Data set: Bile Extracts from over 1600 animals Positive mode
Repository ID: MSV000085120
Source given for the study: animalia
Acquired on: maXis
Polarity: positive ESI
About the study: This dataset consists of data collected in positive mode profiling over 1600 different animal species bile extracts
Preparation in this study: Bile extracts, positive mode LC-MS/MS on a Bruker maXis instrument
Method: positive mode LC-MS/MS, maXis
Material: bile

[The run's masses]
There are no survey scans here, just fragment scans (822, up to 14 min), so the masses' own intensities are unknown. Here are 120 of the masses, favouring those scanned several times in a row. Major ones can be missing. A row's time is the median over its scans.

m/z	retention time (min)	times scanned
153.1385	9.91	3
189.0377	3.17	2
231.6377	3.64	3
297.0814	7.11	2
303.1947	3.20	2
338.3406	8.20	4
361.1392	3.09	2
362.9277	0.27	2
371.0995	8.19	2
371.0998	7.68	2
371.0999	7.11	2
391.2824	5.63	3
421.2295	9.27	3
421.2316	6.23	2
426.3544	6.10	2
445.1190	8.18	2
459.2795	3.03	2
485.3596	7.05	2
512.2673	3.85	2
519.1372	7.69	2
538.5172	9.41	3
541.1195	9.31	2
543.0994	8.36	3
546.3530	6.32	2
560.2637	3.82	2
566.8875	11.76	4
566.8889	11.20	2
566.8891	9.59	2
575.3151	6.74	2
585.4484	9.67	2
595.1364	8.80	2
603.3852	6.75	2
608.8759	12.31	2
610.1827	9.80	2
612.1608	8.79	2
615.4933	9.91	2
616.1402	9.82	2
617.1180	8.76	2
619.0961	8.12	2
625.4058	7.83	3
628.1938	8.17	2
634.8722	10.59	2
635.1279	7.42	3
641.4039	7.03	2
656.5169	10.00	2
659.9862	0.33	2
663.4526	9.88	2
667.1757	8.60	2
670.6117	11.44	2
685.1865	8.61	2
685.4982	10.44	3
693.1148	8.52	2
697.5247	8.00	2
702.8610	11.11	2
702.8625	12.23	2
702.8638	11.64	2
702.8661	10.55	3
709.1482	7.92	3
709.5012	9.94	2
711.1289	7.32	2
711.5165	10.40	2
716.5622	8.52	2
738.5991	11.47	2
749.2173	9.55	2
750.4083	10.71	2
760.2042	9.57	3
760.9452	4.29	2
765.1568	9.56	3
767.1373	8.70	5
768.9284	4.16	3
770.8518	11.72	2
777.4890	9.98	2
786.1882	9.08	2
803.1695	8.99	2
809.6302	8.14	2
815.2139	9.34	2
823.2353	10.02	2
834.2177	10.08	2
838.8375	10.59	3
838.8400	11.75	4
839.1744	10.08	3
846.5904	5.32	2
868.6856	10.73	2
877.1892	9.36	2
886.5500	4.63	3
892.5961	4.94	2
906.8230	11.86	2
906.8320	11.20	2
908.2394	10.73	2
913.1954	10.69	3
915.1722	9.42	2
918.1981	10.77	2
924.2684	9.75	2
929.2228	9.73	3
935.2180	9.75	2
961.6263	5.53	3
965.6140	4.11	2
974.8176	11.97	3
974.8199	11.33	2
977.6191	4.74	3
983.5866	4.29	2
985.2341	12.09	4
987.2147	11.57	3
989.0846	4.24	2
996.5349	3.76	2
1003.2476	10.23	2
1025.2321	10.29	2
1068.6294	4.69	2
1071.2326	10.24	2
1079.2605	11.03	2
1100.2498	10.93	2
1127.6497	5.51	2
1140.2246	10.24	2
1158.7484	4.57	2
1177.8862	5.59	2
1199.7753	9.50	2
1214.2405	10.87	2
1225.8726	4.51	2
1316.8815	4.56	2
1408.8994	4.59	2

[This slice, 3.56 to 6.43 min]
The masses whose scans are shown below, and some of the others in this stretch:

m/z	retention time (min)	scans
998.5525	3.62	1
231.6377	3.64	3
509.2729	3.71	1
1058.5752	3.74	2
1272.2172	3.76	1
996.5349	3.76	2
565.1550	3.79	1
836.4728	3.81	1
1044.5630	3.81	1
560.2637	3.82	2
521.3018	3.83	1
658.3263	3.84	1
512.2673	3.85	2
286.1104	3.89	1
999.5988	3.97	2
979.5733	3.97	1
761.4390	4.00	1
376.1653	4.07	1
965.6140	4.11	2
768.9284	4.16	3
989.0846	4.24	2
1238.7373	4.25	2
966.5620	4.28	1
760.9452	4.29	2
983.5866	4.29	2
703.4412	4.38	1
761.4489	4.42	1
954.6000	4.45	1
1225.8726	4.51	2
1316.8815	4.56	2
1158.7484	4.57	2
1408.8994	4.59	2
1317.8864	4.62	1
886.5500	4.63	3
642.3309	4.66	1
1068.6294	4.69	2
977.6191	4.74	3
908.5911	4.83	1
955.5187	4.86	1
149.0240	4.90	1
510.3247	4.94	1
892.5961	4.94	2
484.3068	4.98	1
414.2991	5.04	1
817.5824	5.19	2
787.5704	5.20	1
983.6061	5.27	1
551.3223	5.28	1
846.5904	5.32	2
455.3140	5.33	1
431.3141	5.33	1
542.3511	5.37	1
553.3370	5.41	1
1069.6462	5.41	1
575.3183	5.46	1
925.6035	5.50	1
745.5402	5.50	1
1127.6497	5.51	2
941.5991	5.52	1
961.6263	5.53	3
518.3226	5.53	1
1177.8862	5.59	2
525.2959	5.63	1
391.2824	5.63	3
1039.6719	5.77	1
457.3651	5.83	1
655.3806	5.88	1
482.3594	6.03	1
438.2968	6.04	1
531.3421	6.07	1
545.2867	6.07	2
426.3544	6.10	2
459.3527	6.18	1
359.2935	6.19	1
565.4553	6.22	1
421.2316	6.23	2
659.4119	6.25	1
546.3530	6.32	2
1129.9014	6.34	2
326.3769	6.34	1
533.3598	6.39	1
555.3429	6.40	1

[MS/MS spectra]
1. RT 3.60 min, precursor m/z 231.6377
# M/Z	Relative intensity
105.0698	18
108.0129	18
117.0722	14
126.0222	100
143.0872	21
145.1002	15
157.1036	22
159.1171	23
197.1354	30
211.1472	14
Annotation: No confident match or formula.

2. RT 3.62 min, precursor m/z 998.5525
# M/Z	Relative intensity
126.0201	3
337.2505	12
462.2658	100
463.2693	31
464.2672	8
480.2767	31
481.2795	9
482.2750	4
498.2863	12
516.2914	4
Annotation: Best ion formula, uncertain: C48H88NO16S2+. This ion alone may not settle the call.

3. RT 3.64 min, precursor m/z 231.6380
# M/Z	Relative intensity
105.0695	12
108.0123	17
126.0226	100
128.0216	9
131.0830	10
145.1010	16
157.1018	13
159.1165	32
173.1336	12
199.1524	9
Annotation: No confident match or formula.

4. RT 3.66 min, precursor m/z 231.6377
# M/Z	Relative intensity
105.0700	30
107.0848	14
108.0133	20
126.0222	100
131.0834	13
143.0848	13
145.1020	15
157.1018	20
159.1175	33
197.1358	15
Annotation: Not annotated.

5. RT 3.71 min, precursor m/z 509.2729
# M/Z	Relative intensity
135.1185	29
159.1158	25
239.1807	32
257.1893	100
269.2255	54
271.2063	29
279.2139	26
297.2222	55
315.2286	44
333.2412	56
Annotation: Assigned product ions: 333.2412 C21H33O3+, 297.2222 C21H29O+, 271.2063 C19H27O+, 269.2255 C20H29+, 257.1893 C18H25O+, 239.1807 C18H23+. Best ion formula, uncertain: C27H41O9+.

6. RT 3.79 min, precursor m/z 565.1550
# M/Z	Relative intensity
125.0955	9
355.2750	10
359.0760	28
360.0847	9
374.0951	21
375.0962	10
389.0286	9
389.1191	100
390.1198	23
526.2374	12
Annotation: Fragment formulas: 359.0760 C18H15O8+, 125.0955 C8H13O+. The ion is C26H29O14+. Much of the strong signal is not assigned to this ion.

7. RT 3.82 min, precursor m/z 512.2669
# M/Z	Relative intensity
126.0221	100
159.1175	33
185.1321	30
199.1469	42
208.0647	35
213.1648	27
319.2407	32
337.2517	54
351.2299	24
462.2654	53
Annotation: Best ion formula, uncertain: C26H42NO7S+. This scan alone may not settle the call.

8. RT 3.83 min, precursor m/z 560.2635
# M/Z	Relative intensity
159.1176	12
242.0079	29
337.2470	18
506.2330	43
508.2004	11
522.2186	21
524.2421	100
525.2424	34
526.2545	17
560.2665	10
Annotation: Losses from the precursor: 2 H2O to 524.2421, 3 H2O to 506.2330. Low-mass fragments fit 159.1176 C12H15+.

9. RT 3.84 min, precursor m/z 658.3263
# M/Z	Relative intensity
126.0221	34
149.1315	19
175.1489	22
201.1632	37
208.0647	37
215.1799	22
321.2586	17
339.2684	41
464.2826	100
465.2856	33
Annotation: Fragment formulas: 339.2684 C24H35O+, 215.1799 C16H23+, 208.0647 C7H14NO4S+, 201.1632 C15H21+, 175.1489 C13H19+, 126.0221 C2H8NO3S+. Best ion formula, uncertain: C32H52NO11S+. Class: Steroids and steroid derivatives.

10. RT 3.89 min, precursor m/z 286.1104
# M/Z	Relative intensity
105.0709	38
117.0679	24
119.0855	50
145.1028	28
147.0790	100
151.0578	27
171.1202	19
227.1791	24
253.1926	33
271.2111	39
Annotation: Peaks explained: 119.0855 C9H11+, 105.0709 C8H9+. Likely formula C13H19NO4S ([M+H]+, ion C13H20NO4S+).

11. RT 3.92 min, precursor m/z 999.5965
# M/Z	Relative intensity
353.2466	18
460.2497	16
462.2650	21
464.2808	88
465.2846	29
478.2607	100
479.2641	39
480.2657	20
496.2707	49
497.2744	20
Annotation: Best ion formula, uncertain: C52H91N2O12S2+.

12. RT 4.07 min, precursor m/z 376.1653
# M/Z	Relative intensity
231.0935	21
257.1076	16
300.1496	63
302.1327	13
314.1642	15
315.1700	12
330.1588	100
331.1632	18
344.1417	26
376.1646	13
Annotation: Peaks explained: 344.1417 C18H19FN3O3+, 315.1700 C18H23N2O3+, 300.1496 C17H19FN3O+. Likely formula C19H22FN3O4 ([M+H]+, ion C19H23FN3O4+). Class: Quinolines and derivatives.
Ranked candidates for C19H22FN3O4 [M+H]+:
- CC[N+]1([O-])CCN(c2cc3c(cc2F)c(=O)c(C(=O)O)cn3C2CC2)CC1: 38%
- CC1CCc2c(N3CC[N+](C)([O-])CC3)c(F)cc3c(=O)c(C(=O)O)cn1c23 (in silico): 4%
- none of these: 58%

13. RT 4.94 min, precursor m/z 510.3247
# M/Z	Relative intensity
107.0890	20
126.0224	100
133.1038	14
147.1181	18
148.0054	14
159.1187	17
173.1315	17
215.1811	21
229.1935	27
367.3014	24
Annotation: Tentatively Tauro-Obeticholic acid, CCC1C(O)C2C3CCC(C(C)CCC(=O)NCCS(=O)(=O)O)C3(C)CCC2C2(C)CCC(O)CC12 or a related isomer (C28H49NO6S, [M+H-H2O]+).
Ranked candidates for C28H49NO6S [M+H-H2O]+:
- Tauro-Obeticholic acid, CCC1C(O)C2C3CCC(C(C)CCC(=O)NCCS(=O)(=O)O)C3(C)CCC2C2(C)CCC(O)CC12: 10%
- CC(CCCCC(=O)NCCS(=O)(=O)O)C1CCC2C3C(O)CC4CC(O)CCC4(C)C3CCC12C: 6%
- none of these: 84%

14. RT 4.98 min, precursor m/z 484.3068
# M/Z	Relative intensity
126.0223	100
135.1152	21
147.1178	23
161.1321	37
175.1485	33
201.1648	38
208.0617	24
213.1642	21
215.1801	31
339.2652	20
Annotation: Best ion formula, uncertain: C26H46NO5S+. This ion alone may not settle the call.

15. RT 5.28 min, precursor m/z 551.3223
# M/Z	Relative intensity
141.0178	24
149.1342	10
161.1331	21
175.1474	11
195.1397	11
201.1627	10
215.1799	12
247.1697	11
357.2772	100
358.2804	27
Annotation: The ion is C30H47O9+. Class: Steroids and steroid derivatives.

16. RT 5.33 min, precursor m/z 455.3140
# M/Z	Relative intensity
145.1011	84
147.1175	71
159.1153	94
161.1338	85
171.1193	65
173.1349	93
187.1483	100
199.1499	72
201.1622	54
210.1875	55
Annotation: Fragments: 199.1499 C15H19+, 187.1483 C14H19+, 161.1338 C12H17+, 145.1011 C11H13+. The ion is C29H43O4+.

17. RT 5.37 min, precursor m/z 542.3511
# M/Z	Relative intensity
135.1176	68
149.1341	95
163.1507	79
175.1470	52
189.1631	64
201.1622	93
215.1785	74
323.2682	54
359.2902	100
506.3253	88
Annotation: Best ion formula, uncertain: C29H52NO6S+. This scan alone may not settle the call.

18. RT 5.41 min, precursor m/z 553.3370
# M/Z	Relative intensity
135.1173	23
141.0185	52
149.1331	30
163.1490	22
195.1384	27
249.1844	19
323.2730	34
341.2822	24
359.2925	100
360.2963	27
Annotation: Assigned ions: 359.2925 C24H39O2+, 341.2822 C24H37O+, 323.2730 C24H35+, 195.1384 C12H19O2+, 149.1331 C11H17+, 141.0185 C6H5O4+. Putatively Lithocholic acid 3-glucuronide (C30H48O9, [M+H]+): CC(CCC(=O)O)C1CCC2C3CCC4CC(OC5OC(C(=O)O)C(O)C(O)C5O)CCC4(C)C3CCC12C Regioisomers cannot be ruled out by MS2. (Lipids and lipid-like molecules > Steroids and steroid derivatives)

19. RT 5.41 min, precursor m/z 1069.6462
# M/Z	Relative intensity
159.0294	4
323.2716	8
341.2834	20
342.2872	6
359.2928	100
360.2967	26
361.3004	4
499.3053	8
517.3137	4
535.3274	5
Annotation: Best ion formula, uncertain: C58H98N2NaO10S2+. This ion alone may not settle the call.

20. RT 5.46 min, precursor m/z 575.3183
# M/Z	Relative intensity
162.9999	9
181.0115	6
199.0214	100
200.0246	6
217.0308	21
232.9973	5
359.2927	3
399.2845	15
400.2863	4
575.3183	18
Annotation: Appears at about the same time as scan 18, and together they fit one molecule, C30H48O9, as [M+H]+ there and [M+Na]+ here. So this ion is probably C30H48NaO9+.

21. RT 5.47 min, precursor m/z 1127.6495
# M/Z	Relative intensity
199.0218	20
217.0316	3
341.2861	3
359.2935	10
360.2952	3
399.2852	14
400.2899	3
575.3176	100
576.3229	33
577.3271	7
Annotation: Assigned ions: 399.2852 C24H40NaO3+, 199.0218 C6H8NaO6+. The ion is C60H96NaO18+. Much of the strong signal is not assigned to this ion.

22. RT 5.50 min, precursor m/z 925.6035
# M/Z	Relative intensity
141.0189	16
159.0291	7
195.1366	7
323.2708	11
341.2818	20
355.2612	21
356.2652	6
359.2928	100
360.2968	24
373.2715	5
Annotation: Best ion formula, uncertain: C54H85O12+. This ion alone may not settle the call.

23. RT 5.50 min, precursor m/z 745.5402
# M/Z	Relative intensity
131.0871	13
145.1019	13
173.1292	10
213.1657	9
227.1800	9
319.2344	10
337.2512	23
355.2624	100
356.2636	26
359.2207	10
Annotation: Fragment formulas: 355.2624 C24H35O2+, 337.2512 C24H33O+, 145.1019 C11H13+. Best ion formula, uncertain: C48H73O6+.

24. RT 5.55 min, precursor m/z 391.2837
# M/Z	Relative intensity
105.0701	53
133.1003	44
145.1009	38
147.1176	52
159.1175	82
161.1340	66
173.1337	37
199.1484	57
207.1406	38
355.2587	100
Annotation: Fragment formulas: 161.1340 C12H17+, 159.1175 C12H15+. Likely formula C24H38O4 ([M+H]+, ion C24H39O4+). Class: Steroids and steroid derivatives.
Ranked candidates:
- CC(CCC(=O)O)C1CCC2C3CC(=O)C4CC(O)CCC4(C)C3CCC12C as [M+H]+: 16%
- 3beta,7beta-Dihydroxychol-5-en-24-oic Acid, CC(CCC(=O)O)C1CCC2C3C(O)C=C4CC(O)CCC4(C)C3CCC12C as [M+H]+: 6%
- Muricholic acid, CC(CCC(=O)O)C1CCC2C3C(O)C(O)C4CC(O)CCC4(C)C3CCC12C as [M+H-H2O]+: 4%
- 12alpha-hydroxy-3-oxo-5beta-cholan-24-oate, CC(CCC(=O)O)C1CCC2C3CCC4CC(=O)CCC4(C)C3CC(O)C12C as [M+H]+: 4%
- none of these: 70%

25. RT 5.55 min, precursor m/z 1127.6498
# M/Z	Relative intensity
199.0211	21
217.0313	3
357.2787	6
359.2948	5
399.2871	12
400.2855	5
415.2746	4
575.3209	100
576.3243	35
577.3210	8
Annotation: The ion is C60H96NaO18+. Much of the strong signal is not assigned to this ion.

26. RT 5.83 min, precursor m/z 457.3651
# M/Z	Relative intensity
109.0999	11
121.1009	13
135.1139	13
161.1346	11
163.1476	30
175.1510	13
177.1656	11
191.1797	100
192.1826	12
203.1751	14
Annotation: Peaks explained: 191.1797 C14H23+, 163.1476 C12H19+, 121.1009 C9H13+. Tentatively Oleanolic acid, CC1(C)CCC2(C(=O)O)CCC3(C)C(=CCC4C5(C)CCC(O)C(C)(C)C5CCC43C)C2C1 or a related isomer (C30H48O3, [M+H]+). Class: Prenol lipids.
Ranked candidates for C30H48O3 [M+H]+:
- Oleanolic acid, CC1(C)CCC2(C(=O)O)CCC3(C)C(=CCC4C5(C)CCC(O)C(C)(C)C5CCC43C)C2C1: 10%
- Ursolic acid, CC1CCC2(C(=O)O)CCC3(C)C(=CCC4C5(C)CCC(O)C(C)(C)C5CCC43C)C2C1C: 10%
- Katonic acid, CC1(C(=O)O)CCC2(C)CCC3(C)C(=CCC4C5(C)CCC(O)C(C)(C)C5CCC43C)C2C1: 7%
- Ursolic acid (Malol), CC1CC(C(=O)O)C2CCC3(C)C(=CCC4C5(C)CCC(O)C(C)(C)C5CCC43C)C2C1C: 5%
- Oleanolic Acid (Caryophyllin), CC1(C)CC(C(=O)O)C2CCC3(C)C(=CCC4C5(C)CCC(O)C(C)(C)C5CCC43C)C2C1: 5%
- none of these: 63%

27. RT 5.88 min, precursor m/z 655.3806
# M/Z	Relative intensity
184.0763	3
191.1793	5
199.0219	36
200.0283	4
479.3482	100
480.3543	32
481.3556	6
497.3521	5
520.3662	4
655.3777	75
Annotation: Likely formula C36H56O9 ([M+Na]+, ion C36H56NaO9+).

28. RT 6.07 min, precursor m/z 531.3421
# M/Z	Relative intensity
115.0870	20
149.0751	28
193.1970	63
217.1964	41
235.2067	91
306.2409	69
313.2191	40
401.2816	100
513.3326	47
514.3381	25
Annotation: Best ion formula, uncertain: C26H53NaO7P+. This ion alone may not settle the call.

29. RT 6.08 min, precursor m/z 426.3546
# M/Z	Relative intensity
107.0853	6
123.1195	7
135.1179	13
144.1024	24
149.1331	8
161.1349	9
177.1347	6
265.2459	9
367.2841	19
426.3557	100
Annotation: The ion is C25H48NO4+. This scan alone may not settle the call.

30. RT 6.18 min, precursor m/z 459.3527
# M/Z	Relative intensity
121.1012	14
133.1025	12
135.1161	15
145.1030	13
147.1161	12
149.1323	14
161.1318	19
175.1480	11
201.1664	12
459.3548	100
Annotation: Low-mass fragments fit 133.1025 C10H13+, 121.1012 C9H13+.

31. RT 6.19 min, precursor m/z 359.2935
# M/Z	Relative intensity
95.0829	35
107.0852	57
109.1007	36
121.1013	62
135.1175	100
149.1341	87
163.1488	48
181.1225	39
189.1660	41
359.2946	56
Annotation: Assigned ions: 135.1175 C10H15+, 121.1013 C9H13+, 107.0852 C8H11+. The ion is C24H39O2+. Class: Steroids and steroid derivatives.

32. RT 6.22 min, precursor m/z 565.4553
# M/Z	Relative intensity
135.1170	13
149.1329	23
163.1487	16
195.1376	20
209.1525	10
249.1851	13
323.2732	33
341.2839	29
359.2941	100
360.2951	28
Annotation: Low-mass fragments fit 163.1487 C12H19+, 149.1329 C11H17+, 135.1170 C10H15+.

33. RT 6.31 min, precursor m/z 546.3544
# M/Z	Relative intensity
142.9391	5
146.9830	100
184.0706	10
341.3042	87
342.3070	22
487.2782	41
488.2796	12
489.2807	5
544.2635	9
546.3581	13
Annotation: Peaks explained: 487.2782 C23H45NaO7P+, 341.3042 C21H41O3+, 146.9830 C2H5NaO4P+. Likely the lipid LPC 18:0 (C26H54NO7P, [M+Na]+).

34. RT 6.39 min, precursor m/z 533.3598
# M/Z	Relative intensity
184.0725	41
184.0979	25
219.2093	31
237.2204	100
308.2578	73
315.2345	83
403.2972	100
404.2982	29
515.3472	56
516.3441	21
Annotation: No confident match or formula.

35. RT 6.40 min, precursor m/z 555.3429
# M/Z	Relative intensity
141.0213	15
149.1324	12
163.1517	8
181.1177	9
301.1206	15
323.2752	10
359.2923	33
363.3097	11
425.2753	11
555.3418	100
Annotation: Low-mass fragments fit 149.1324 C11H17+.

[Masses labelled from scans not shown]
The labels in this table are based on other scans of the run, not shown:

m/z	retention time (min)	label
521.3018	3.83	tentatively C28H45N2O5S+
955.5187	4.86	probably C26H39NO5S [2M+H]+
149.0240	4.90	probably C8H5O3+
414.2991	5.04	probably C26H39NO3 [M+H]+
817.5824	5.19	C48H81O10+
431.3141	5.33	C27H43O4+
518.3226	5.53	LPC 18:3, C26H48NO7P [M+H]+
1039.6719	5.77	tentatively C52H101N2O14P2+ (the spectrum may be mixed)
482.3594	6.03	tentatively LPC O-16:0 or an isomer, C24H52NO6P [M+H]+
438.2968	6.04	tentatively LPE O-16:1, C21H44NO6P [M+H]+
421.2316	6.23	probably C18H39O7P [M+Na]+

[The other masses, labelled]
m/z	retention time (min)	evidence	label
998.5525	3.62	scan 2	tentatively C48H88NO16S2+
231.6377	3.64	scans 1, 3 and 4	unassigned
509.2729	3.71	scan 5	tentatively C27H41O9+
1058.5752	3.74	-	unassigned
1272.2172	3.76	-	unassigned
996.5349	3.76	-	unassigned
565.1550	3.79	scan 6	probably C26H29O14+ (the spectrum may be mixed)
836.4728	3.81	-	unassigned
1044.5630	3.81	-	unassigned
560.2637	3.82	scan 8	unassigned
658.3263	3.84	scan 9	tentatively C32H52NO11S+
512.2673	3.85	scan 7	tentatively C26H42NO7S+
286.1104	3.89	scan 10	probably C13H19NO4S [M+H]+
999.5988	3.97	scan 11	tentatively C52H91N2O12S2+
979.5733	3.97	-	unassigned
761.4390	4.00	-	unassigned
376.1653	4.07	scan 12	probably C19H22FN3O4 [M+H]+
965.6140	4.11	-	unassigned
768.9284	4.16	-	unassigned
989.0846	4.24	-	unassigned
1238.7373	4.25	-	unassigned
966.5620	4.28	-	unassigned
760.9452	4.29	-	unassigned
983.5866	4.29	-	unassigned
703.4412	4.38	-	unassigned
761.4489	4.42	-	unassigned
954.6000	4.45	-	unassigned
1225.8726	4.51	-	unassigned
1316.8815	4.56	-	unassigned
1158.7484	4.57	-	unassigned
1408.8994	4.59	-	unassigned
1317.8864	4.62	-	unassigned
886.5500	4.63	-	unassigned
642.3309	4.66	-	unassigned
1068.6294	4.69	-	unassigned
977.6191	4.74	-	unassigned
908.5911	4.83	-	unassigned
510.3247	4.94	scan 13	tentatively Tauro-Obeticholic acid or an isomer, C28H49NO6S [M+H-H2O]+
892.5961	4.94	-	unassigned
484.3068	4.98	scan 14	tentatively C26H46NO5S+
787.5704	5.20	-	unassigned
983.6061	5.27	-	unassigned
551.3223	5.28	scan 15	C30H47O9+
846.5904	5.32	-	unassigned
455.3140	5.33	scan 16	C29H43O4+
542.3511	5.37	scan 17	tentatively C29H52NO6S+
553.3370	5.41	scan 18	putatively Lithocholic acid 3-glucuronide or an isomer, C30H48O9 [M+H]+
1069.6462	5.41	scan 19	tentatively C58H98N2NaO10S2+
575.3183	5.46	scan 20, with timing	probably [M+Na]+ of the molecule that gives 553.3370 (putatively Lithocholic acid 3-glucuronide or an isomer)
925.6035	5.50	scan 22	tentatively C54H85O12+
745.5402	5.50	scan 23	tentatively C48H73O6+
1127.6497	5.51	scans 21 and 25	probably C60H96NaO18+ (the spectrum may be mixed)
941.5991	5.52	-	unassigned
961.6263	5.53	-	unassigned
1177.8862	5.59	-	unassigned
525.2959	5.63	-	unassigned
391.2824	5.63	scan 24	probably C24H38O4 [M+H]+
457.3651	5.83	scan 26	tentatively Oleanolic acid or an isomer, C30H48O3 [M+H]+
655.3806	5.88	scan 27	probably C36H56O9 [M+Na]+
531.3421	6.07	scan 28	tentatively C26H53NaO7P+
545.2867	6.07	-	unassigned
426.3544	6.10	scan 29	probably C25H48NO4+
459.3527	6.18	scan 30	unassigned
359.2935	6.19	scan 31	C24H39O2+
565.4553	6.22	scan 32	unassigned
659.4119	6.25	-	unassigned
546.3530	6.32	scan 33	likely LPC 18:0, C26H54NO7P [M+Na]+
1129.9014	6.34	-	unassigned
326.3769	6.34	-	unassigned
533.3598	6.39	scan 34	unassigned
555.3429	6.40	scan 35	unassigned

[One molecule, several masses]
- At 5.41 min, 2 masses probably come from one molecule, putatively Lithocholic acid 3-glucuronide or an isomer (C30H48O9): 553.3370 [M+H]+ and 575.3183 [M+Na]+.